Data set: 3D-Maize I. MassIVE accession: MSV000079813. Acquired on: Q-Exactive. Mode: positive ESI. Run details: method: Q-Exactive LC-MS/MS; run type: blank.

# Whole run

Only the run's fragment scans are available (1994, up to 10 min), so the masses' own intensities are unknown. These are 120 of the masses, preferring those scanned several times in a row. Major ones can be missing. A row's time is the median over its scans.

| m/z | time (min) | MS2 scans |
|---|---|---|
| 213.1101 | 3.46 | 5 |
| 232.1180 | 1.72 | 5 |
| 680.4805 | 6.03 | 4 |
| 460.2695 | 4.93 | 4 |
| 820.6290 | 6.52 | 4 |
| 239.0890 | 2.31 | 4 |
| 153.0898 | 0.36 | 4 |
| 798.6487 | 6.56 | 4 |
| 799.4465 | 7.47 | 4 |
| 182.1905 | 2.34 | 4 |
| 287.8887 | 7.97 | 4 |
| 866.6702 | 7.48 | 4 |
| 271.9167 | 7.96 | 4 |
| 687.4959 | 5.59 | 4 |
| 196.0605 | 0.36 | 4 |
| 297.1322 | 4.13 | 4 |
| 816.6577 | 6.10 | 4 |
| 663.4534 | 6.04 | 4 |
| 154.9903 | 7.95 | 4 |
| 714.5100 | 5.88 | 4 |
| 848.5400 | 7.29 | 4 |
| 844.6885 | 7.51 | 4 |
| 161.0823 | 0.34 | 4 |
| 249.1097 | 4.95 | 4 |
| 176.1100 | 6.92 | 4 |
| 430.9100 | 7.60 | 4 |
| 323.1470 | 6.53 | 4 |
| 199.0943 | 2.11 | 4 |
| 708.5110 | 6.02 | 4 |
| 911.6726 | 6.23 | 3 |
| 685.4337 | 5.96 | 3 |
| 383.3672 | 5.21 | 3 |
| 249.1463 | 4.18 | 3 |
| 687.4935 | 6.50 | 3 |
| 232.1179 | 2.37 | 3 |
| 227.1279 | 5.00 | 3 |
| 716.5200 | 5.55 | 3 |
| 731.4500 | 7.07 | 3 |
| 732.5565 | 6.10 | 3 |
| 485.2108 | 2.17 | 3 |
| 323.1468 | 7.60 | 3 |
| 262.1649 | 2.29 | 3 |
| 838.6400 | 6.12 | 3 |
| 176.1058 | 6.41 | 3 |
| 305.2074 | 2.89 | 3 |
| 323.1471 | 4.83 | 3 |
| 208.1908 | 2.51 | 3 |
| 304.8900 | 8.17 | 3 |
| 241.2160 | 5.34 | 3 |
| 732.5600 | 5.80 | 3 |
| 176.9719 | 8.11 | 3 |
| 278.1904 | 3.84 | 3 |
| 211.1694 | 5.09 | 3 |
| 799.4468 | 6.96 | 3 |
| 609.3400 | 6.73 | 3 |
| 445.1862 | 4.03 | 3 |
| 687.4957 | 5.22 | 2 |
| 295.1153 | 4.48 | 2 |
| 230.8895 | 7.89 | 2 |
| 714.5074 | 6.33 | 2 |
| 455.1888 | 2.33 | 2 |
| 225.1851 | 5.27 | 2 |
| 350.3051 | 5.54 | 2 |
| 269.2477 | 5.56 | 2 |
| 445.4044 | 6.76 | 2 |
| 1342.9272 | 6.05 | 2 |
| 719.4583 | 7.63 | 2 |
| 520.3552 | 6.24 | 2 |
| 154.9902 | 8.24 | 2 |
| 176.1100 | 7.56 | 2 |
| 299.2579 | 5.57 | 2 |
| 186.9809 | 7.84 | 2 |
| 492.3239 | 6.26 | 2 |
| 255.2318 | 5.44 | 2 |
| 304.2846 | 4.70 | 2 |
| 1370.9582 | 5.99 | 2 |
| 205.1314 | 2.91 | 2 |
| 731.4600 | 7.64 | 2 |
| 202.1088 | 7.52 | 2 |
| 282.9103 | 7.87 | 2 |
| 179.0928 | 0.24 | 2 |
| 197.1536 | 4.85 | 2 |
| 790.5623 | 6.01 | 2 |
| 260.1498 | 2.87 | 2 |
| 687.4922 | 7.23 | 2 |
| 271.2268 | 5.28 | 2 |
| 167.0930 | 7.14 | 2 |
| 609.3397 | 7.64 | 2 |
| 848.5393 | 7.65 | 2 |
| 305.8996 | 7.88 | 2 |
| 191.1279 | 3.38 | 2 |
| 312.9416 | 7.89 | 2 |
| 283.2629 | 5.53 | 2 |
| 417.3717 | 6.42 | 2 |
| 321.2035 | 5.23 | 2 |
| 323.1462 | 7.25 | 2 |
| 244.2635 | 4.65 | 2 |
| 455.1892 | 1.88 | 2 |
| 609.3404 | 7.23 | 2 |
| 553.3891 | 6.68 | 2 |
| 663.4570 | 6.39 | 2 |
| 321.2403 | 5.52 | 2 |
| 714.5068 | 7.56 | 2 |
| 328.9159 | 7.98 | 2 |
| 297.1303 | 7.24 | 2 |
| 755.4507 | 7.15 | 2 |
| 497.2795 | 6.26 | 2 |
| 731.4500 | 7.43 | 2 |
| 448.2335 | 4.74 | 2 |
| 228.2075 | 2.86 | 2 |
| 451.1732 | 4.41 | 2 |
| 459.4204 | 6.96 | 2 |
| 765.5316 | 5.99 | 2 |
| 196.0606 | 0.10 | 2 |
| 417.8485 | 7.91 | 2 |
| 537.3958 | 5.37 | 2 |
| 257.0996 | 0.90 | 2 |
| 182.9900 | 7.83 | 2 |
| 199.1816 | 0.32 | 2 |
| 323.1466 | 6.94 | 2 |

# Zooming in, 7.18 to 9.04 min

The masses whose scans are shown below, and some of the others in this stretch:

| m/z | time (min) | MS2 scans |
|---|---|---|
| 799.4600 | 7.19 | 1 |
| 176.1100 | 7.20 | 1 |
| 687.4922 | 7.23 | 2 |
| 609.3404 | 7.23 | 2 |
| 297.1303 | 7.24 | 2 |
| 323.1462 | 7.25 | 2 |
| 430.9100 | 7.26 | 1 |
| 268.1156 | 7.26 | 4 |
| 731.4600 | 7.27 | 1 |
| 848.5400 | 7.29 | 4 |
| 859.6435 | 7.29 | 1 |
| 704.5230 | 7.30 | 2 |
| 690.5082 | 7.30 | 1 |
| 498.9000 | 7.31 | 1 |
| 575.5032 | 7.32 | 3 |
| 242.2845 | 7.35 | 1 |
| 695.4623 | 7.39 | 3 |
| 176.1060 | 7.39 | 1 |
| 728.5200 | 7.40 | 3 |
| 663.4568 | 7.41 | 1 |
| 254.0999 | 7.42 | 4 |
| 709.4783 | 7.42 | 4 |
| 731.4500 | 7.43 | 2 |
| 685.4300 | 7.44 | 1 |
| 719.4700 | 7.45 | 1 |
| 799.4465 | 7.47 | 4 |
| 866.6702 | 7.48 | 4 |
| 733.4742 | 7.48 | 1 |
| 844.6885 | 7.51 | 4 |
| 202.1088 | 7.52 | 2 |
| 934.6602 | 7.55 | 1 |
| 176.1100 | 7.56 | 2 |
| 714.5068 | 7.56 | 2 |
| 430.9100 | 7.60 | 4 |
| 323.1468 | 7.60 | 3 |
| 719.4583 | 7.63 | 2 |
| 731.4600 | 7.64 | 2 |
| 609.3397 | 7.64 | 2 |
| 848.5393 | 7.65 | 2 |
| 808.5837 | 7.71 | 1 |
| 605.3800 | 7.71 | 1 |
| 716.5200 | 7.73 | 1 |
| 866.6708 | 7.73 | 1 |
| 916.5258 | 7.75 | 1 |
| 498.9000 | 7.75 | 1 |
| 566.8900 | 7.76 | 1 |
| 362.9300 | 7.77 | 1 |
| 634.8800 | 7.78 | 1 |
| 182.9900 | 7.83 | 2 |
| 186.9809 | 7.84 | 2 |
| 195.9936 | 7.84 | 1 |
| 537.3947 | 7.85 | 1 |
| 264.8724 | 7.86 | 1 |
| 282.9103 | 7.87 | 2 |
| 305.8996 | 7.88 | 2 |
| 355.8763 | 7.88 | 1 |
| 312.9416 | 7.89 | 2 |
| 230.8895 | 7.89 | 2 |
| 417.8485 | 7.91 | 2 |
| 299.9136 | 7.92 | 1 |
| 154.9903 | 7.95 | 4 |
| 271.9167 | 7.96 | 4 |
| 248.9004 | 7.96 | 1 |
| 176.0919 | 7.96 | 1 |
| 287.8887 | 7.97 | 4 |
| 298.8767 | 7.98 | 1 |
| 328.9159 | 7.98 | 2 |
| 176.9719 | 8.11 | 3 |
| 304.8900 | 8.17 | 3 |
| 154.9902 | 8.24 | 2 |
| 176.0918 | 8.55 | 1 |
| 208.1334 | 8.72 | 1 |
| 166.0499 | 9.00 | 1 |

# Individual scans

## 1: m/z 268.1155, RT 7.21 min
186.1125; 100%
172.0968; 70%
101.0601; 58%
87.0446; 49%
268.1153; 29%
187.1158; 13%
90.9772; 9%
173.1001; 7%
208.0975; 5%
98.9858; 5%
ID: Ion C11H19NNaO5+, likely [M+Na]+ of C11H19NO5; structure open. Class: Carboxylic acids and derivatives. This ion alone may not settle the call.

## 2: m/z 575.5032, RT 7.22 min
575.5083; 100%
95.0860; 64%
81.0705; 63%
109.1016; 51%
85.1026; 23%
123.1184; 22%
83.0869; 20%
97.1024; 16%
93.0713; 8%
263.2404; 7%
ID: Best ion formula, uncertain: C37H67O4+. This spectrum alone may not be enough to confirm it.

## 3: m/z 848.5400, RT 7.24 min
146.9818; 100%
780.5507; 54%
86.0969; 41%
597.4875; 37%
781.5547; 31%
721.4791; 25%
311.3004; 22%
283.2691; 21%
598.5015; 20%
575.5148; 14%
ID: Best ion formula, uncertain: C45H80NNaO10P+. This ion alone may not settle the call.

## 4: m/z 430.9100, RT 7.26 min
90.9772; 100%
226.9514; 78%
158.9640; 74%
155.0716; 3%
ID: Reads as salt cluster ion.

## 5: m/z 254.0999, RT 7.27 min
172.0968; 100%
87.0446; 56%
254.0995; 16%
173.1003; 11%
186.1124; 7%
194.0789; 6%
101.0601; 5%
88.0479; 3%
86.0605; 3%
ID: [M+Na]+ of C10H17NO5; best candidate, uncertain: 2-[acetyl(2-acetyloxyethyl)amino]ethyl acetate, CC(=O)OCCN(CCOC(C)=O)C(C)=O. Class: Carboxylic acids and derivatives.
Ranked candidates for C10H17NO5 [M+Na]+: 65% 2-[acetyl(2-acetyloxyethyl)amino]ethyl acetate, CC(=O)OCCN(CCOC(C)=O)C(C)=O | 35% none of these

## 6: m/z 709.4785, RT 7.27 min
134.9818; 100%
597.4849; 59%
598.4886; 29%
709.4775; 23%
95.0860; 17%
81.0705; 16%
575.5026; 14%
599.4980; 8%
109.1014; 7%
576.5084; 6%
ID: Ion C38H71NaO8P+, likely [M+Na]+ of C38H71O8P; structure open. Class: Glycerophospholipids.
Ranked candidates for C38H71O8P [M+Na]+: 21% CCCCCC=CCC=CCCCCCCCC(=O)OC(COC(=O)CCCCCCCCCCCCCCC)COP(=O)(O)OC | 4% CCCC=CCC=CCCCCCCCC(=O)OC(COC(=O)CCCCCCCCCCCCCCCCC)COP(=O)(O)OC | 3% CCCCCC=CCC=CCCCCCCCCCC(=O)OC(COC(=O)CCCCCCCCCCCCC)COP(=O)(O)OC | 3% CCCCCCC=CCC=CCCCCCCCC(=O)OC(COC(=O)CCCCCCCCCCCCCC)COP(=O)(O)OC | 69% none of these

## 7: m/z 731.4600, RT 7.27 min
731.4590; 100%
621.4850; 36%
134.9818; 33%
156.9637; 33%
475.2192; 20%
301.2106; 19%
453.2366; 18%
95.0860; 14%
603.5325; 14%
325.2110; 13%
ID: Small ions: 95.0860 C7H11+. No formula scored well. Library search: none.

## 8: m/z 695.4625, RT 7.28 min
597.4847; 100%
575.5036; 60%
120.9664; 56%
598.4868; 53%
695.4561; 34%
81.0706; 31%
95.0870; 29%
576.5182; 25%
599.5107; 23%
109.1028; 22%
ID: Best ion formula, uncertain: C37H69NaO8P+. A better scan would help confirm this.

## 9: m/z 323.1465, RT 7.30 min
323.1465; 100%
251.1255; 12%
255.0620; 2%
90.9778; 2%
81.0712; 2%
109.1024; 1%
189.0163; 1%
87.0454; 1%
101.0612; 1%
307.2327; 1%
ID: Best ion formula, uncertain: C15H24NaO6+. A better scan would help confirm this.
Ranked candidates for C15H24O6 [M+Na]+: 17% 2-[2-(2-prop-2-enoyloxypropoxy)propoxy]propyl prop-2-enoate, C=CC(=O)OCC(C)OCC(C)OCC(C)OC(=O)C=C | 4% C=CC(=O)OC(C)COCC(C)OCC(C)OC(=O)C=C | 79% none of these

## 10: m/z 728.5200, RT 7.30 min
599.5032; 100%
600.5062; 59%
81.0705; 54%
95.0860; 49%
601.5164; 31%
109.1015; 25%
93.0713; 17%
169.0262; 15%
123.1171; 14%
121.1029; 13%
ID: [M+NH4]+ of C40H71O8P; probably CCCCCC=CCC=CCCCCCCCC(=O)OCC(COP(=O)(O)OC)OC(=O)CCCCCCCC=CCC=CCCCCC or a near isomer.

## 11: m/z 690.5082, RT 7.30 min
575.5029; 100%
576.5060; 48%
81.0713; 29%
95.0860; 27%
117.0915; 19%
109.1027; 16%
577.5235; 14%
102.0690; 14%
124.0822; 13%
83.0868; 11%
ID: Best ion formula, uncertain: C37H73NO8P+. A better scan would help confirm this.

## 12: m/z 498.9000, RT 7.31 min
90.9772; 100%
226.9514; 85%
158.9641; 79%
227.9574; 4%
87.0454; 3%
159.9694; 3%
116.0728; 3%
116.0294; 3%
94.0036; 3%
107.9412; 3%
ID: Reads as salt cluster ion.

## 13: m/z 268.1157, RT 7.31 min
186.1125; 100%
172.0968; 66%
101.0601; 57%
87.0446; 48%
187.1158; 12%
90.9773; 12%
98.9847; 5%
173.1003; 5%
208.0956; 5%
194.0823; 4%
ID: Ion C11H19NNaO5+, likely [M+Na]+ of C11H19NO5; structure open. Class: Carboxylic acids and derivatives. This ion alone may not settle the call.

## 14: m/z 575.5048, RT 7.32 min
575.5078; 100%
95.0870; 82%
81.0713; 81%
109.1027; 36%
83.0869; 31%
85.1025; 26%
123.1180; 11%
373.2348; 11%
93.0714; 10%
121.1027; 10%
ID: Best ion formula, uncertain: C37H67O4+. This spectrum alone may not be enough to confirm it.

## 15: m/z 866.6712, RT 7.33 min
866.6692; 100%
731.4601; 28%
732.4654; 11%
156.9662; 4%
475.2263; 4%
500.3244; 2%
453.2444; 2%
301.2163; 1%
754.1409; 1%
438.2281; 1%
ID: Best ion formula, uncertain: C48H93NNaO10+. A better scan would help confirm this.

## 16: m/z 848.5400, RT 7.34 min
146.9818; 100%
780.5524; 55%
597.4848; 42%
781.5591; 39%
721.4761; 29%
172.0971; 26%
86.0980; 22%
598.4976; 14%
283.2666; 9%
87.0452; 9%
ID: Best ion formula, uncertain: C45H80NNaO10P+. This ion alone may not settle the call.

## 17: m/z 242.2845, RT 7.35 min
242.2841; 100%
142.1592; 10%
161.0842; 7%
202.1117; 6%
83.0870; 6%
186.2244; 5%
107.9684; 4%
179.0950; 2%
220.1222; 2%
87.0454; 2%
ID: Best ion formula, uncertain: C16H36N+.

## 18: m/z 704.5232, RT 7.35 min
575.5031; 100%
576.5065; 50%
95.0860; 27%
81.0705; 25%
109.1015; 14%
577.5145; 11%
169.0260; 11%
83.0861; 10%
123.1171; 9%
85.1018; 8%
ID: Ion C38H75NO8P+, likely [M+NH4]+ of C38H71O8P; structure open. Class: Glycerophospholipids.

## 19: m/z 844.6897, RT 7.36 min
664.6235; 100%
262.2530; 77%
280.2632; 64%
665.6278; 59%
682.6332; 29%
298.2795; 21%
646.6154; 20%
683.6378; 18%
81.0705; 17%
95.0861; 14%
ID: Tentatively the lipid HexCer 42:1;O4 (C48H93NO10, [M+H]+).

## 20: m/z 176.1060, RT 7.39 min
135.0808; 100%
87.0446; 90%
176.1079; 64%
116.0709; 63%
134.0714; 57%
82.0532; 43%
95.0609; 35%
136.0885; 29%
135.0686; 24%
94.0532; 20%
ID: Best ion formula, uncertain: C11H14NO+.

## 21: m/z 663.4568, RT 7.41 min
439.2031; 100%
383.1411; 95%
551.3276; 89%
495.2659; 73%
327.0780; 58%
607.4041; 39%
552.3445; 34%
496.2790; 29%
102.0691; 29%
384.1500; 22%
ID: Best ion formula, uncertain: C42H64O4P+. A better scan would help confirm this.
Ranked candidates for C42H63O4P [M+H]+: 34% Tris(2,4-di-tert-butylphenyl)phosphate, CC(C)(C)c1ccc(OP(=O)(Oc2ccc(C(C)(C)C)cc2C(C)(C)C)Oc2ccc(C(C)(C)C)cc2C(C)(C)C)c(C(C)(C)C)c1 | 3% tris(3,5-ditert-butylphenyl) phosphate, CC(C)(C)c1cc(OP(=O)(Oc2cc(C(C)(C)C)cc(C(C)(C)C)c2)Oc2cc(C(C)(C)C)cc(C(C)(C)C)c2)cc(C(C)(C)C)c1 | 3% tris[2-(2,4,4-trimethylpentan-2-yl)phenyl] phosphate, CC(C)(C)CC(C)(C)c1ccccc1OP(=O)(Oc1ccccc1C(C)(C)CC(C)(C)C)Oc1ccccc1C(C)(C)CC(C)(C)C | 60% none of these

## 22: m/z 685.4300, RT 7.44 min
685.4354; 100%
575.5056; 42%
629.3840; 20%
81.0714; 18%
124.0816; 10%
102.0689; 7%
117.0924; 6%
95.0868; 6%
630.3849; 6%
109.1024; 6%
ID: No formula scored well. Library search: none.

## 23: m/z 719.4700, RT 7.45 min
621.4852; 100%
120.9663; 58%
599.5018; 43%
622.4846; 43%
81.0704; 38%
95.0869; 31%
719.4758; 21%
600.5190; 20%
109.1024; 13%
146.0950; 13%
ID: Small ions: 81.0704 C6H9+. No formula scored well. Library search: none.

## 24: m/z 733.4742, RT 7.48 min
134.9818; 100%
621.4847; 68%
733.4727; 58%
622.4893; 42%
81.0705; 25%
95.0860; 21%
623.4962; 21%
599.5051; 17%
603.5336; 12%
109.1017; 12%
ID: Small ions: 109.1017 C8H13+, 95.0860 C7H11+, 81.0705 C6H9+. No formula scored well. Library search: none.

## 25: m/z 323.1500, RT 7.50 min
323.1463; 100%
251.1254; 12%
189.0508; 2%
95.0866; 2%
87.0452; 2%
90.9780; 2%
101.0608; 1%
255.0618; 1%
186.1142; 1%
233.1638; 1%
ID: Small ions: 101.0608 C5H9O2+, 95.0866 C7H11+. No formula scored well. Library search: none.

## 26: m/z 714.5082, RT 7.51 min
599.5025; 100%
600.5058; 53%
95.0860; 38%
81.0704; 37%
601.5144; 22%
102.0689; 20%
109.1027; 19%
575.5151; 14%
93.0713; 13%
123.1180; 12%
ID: Ion formula C39H73NO8P+; adduct and structure open. A better scan would help confirm this.

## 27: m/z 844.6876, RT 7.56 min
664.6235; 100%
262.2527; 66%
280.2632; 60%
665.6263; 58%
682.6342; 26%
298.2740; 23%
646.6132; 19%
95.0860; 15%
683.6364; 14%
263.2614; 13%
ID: Tentatively the lipid HexCer 42:1;O4 (C48H93NO10, [M+H]+).

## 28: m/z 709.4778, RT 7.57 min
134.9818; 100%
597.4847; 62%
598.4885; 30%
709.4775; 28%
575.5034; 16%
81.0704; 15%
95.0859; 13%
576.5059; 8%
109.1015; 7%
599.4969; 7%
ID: Ion C38H71NaO8P+, likely [M+Na]+ of C38H71O8P; structure open. Class: Glycerophospholipids.
Ranked candidates for C38H71O8P [M+Na]+: 21% CCCCCC=CCC=CCCCCCCCC(=O)OC(COC(=O)CCCCCCCCCCCCCCC)COP(=O)(O)OC | 4% CCCC=CCC=CCCCCCCCC(=O)OC(COC(=O)CCCCCCCCCCCCCCCCC)COP(=O)(O)OC | 3% CCCCCC=CCC=CCCCCCCCCCC(=O)OC(COC(=O)CCCCCCCCCCCCC)COP(=O)(O)OC | 3% CCCCCCC=CCC=CCCCCCCCC(=O)OC(COC(=O)CCCCCCCCCCCCCC)COP(=O)(O)OC | 69% none of these

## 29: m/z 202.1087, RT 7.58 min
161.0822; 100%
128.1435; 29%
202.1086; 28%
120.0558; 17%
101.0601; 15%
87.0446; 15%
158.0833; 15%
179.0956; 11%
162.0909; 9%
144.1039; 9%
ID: Ion formula C10H12N5+; adduct and structure open. A better scan would help confirm this.

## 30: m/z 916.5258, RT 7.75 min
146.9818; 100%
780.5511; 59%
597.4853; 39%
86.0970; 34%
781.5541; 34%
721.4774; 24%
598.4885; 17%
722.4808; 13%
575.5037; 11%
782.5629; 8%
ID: Small ions: 86.0970 C5H12N+. No formula scored well. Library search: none.

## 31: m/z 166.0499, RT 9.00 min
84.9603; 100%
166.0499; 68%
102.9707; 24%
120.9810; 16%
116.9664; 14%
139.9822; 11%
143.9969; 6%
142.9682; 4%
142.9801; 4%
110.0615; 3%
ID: Reads as metal adduct ion.

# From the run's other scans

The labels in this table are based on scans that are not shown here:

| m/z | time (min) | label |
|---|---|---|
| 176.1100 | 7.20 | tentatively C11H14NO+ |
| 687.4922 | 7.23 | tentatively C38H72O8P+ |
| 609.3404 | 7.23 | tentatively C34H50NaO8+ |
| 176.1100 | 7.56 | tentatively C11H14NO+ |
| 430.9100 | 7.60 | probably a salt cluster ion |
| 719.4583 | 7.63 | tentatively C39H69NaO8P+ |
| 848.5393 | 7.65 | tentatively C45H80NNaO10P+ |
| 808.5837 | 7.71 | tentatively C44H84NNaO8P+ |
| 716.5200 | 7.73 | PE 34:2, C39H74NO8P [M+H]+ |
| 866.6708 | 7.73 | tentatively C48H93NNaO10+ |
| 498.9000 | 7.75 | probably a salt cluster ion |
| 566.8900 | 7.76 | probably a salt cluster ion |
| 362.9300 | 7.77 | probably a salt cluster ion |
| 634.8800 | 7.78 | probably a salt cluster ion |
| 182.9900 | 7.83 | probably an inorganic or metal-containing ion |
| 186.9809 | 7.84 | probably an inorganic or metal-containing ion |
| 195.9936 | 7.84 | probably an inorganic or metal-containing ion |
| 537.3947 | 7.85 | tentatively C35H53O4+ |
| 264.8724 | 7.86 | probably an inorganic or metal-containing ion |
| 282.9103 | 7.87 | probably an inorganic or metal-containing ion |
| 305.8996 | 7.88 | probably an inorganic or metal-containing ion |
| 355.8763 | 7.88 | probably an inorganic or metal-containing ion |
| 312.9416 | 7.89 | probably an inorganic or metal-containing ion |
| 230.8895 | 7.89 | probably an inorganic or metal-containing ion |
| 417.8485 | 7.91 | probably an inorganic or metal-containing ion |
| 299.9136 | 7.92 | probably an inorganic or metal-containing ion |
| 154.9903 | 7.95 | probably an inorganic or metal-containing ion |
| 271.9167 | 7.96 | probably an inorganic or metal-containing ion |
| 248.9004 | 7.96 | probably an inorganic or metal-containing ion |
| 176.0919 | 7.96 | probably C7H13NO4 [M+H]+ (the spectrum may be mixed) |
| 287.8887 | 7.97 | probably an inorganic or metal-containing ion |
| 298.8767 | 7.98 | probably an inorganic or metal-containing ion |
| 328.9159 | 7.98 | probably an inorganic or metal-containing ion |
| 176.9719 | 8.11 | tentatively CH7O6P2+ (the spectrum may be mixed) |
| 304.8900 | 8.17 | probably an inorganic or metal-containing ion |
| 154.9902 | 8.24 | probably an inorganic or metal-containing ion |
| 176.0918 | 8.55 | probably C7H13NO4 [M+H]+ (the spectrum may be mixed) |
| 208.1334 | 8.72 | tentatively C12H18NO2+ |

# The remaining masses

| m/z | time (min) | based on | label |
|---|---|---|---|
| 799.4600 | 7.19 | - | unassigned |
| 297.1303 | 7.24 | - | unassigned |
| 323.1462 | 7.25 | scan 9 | tentatively C15H24NaO6+ |
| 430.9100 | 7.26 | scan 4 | probably a salt cluster ion |
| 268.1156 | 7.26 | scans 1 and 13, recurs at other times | probably C11H19NO5 [M+Na]+ (perhaps background, or a peak's tail) |
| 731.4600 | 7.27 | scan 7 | unassigned |
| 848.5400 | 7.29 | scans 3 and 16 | tentatively C45H80NNaO10P+ |
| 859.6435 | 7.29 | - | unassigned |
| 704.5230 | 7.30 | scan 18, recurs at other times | probably C38H71O8P [M+NH4]+ (perhaps background, or a peak's tail) |
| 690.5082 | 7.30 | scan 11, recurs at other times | tentatively C37H73NO8P+ (perhaps background, or a peak's tail) |
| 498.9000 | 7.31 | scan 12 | probably a salt cluster ion |
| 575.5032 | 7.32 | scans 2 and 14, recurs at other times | tentatively C37H67O4+ (perhaps background, or a peak's tail) |
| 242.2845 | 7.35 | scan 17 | tentatively C16H36N+ |
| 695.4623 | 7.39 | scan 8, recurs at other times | tentatively C37H69NaO8P+ (perhaps background, or a peak's tail) |
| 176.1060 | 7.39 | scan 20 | tentatively C11H14NO+ |
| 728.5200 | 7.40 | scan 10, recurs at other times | likely CCCCCC=CCC=CCCCCCCCC(=O)OCC(COP(=O)(O)OC)OC(=O)CCCCCCCC=CCC=CCCCCC or an isomer, C40H71O8P [M+NH4]+ (perhaps background, or a peak's tail) |
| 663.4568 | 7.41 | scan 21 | tentatively C42H64O4P+ |
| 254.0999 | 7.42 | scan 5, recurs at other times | tentatively 2-[acetyl(2-acetyloxyethyl)amino]ethyl acetate, C10H17NO5 [M+Na]+, usually a lab contaminant (perhaps background, or a peak's tail) |
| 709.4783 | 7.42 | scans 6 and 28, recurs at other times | probably C38H71O8P [M+Na]+ (perhaps background, or a peak's tail) |
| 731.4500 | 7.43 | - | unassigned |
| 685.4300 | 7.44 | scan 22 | unassigned |
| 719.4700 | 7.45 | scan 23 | unassigned |
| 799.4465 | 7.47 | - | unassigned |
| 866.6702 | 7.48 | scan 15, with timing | probably [M+Na]+ of the molecule that gives 844.6885 (tentatively HexCer 42:1;O4) |
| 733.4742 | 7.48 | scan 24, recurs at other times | unassigned (perhaps background, or a peak's tail) |
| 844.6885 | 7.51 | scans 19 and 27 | tentatively HexCer 42:1;O4, C48H93NO10 [M+H]+ |
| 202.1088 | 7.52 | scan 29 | probably C10H12N5+ |
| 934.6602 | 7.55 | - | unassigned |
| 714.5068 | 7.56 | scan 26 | probably C39H73NO8P+ |
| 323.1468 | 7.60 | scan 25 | unassigned |
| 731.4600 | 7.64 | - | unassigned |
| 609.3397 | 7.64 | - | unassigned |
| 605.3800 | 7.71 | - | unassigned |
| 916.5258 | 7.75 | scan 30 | unassigned |
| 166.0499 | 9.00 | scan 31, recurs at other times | probably a metal adduct ion (perhaps background, or a peak's tail) |

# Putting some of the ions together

- At 7.51 min, 2 masses probably come from one molecule, tentatively HexCer 42:1;O4 (C48H93NO10): 844.6885 [M+H]+ and 866.6702 [M+Na]+.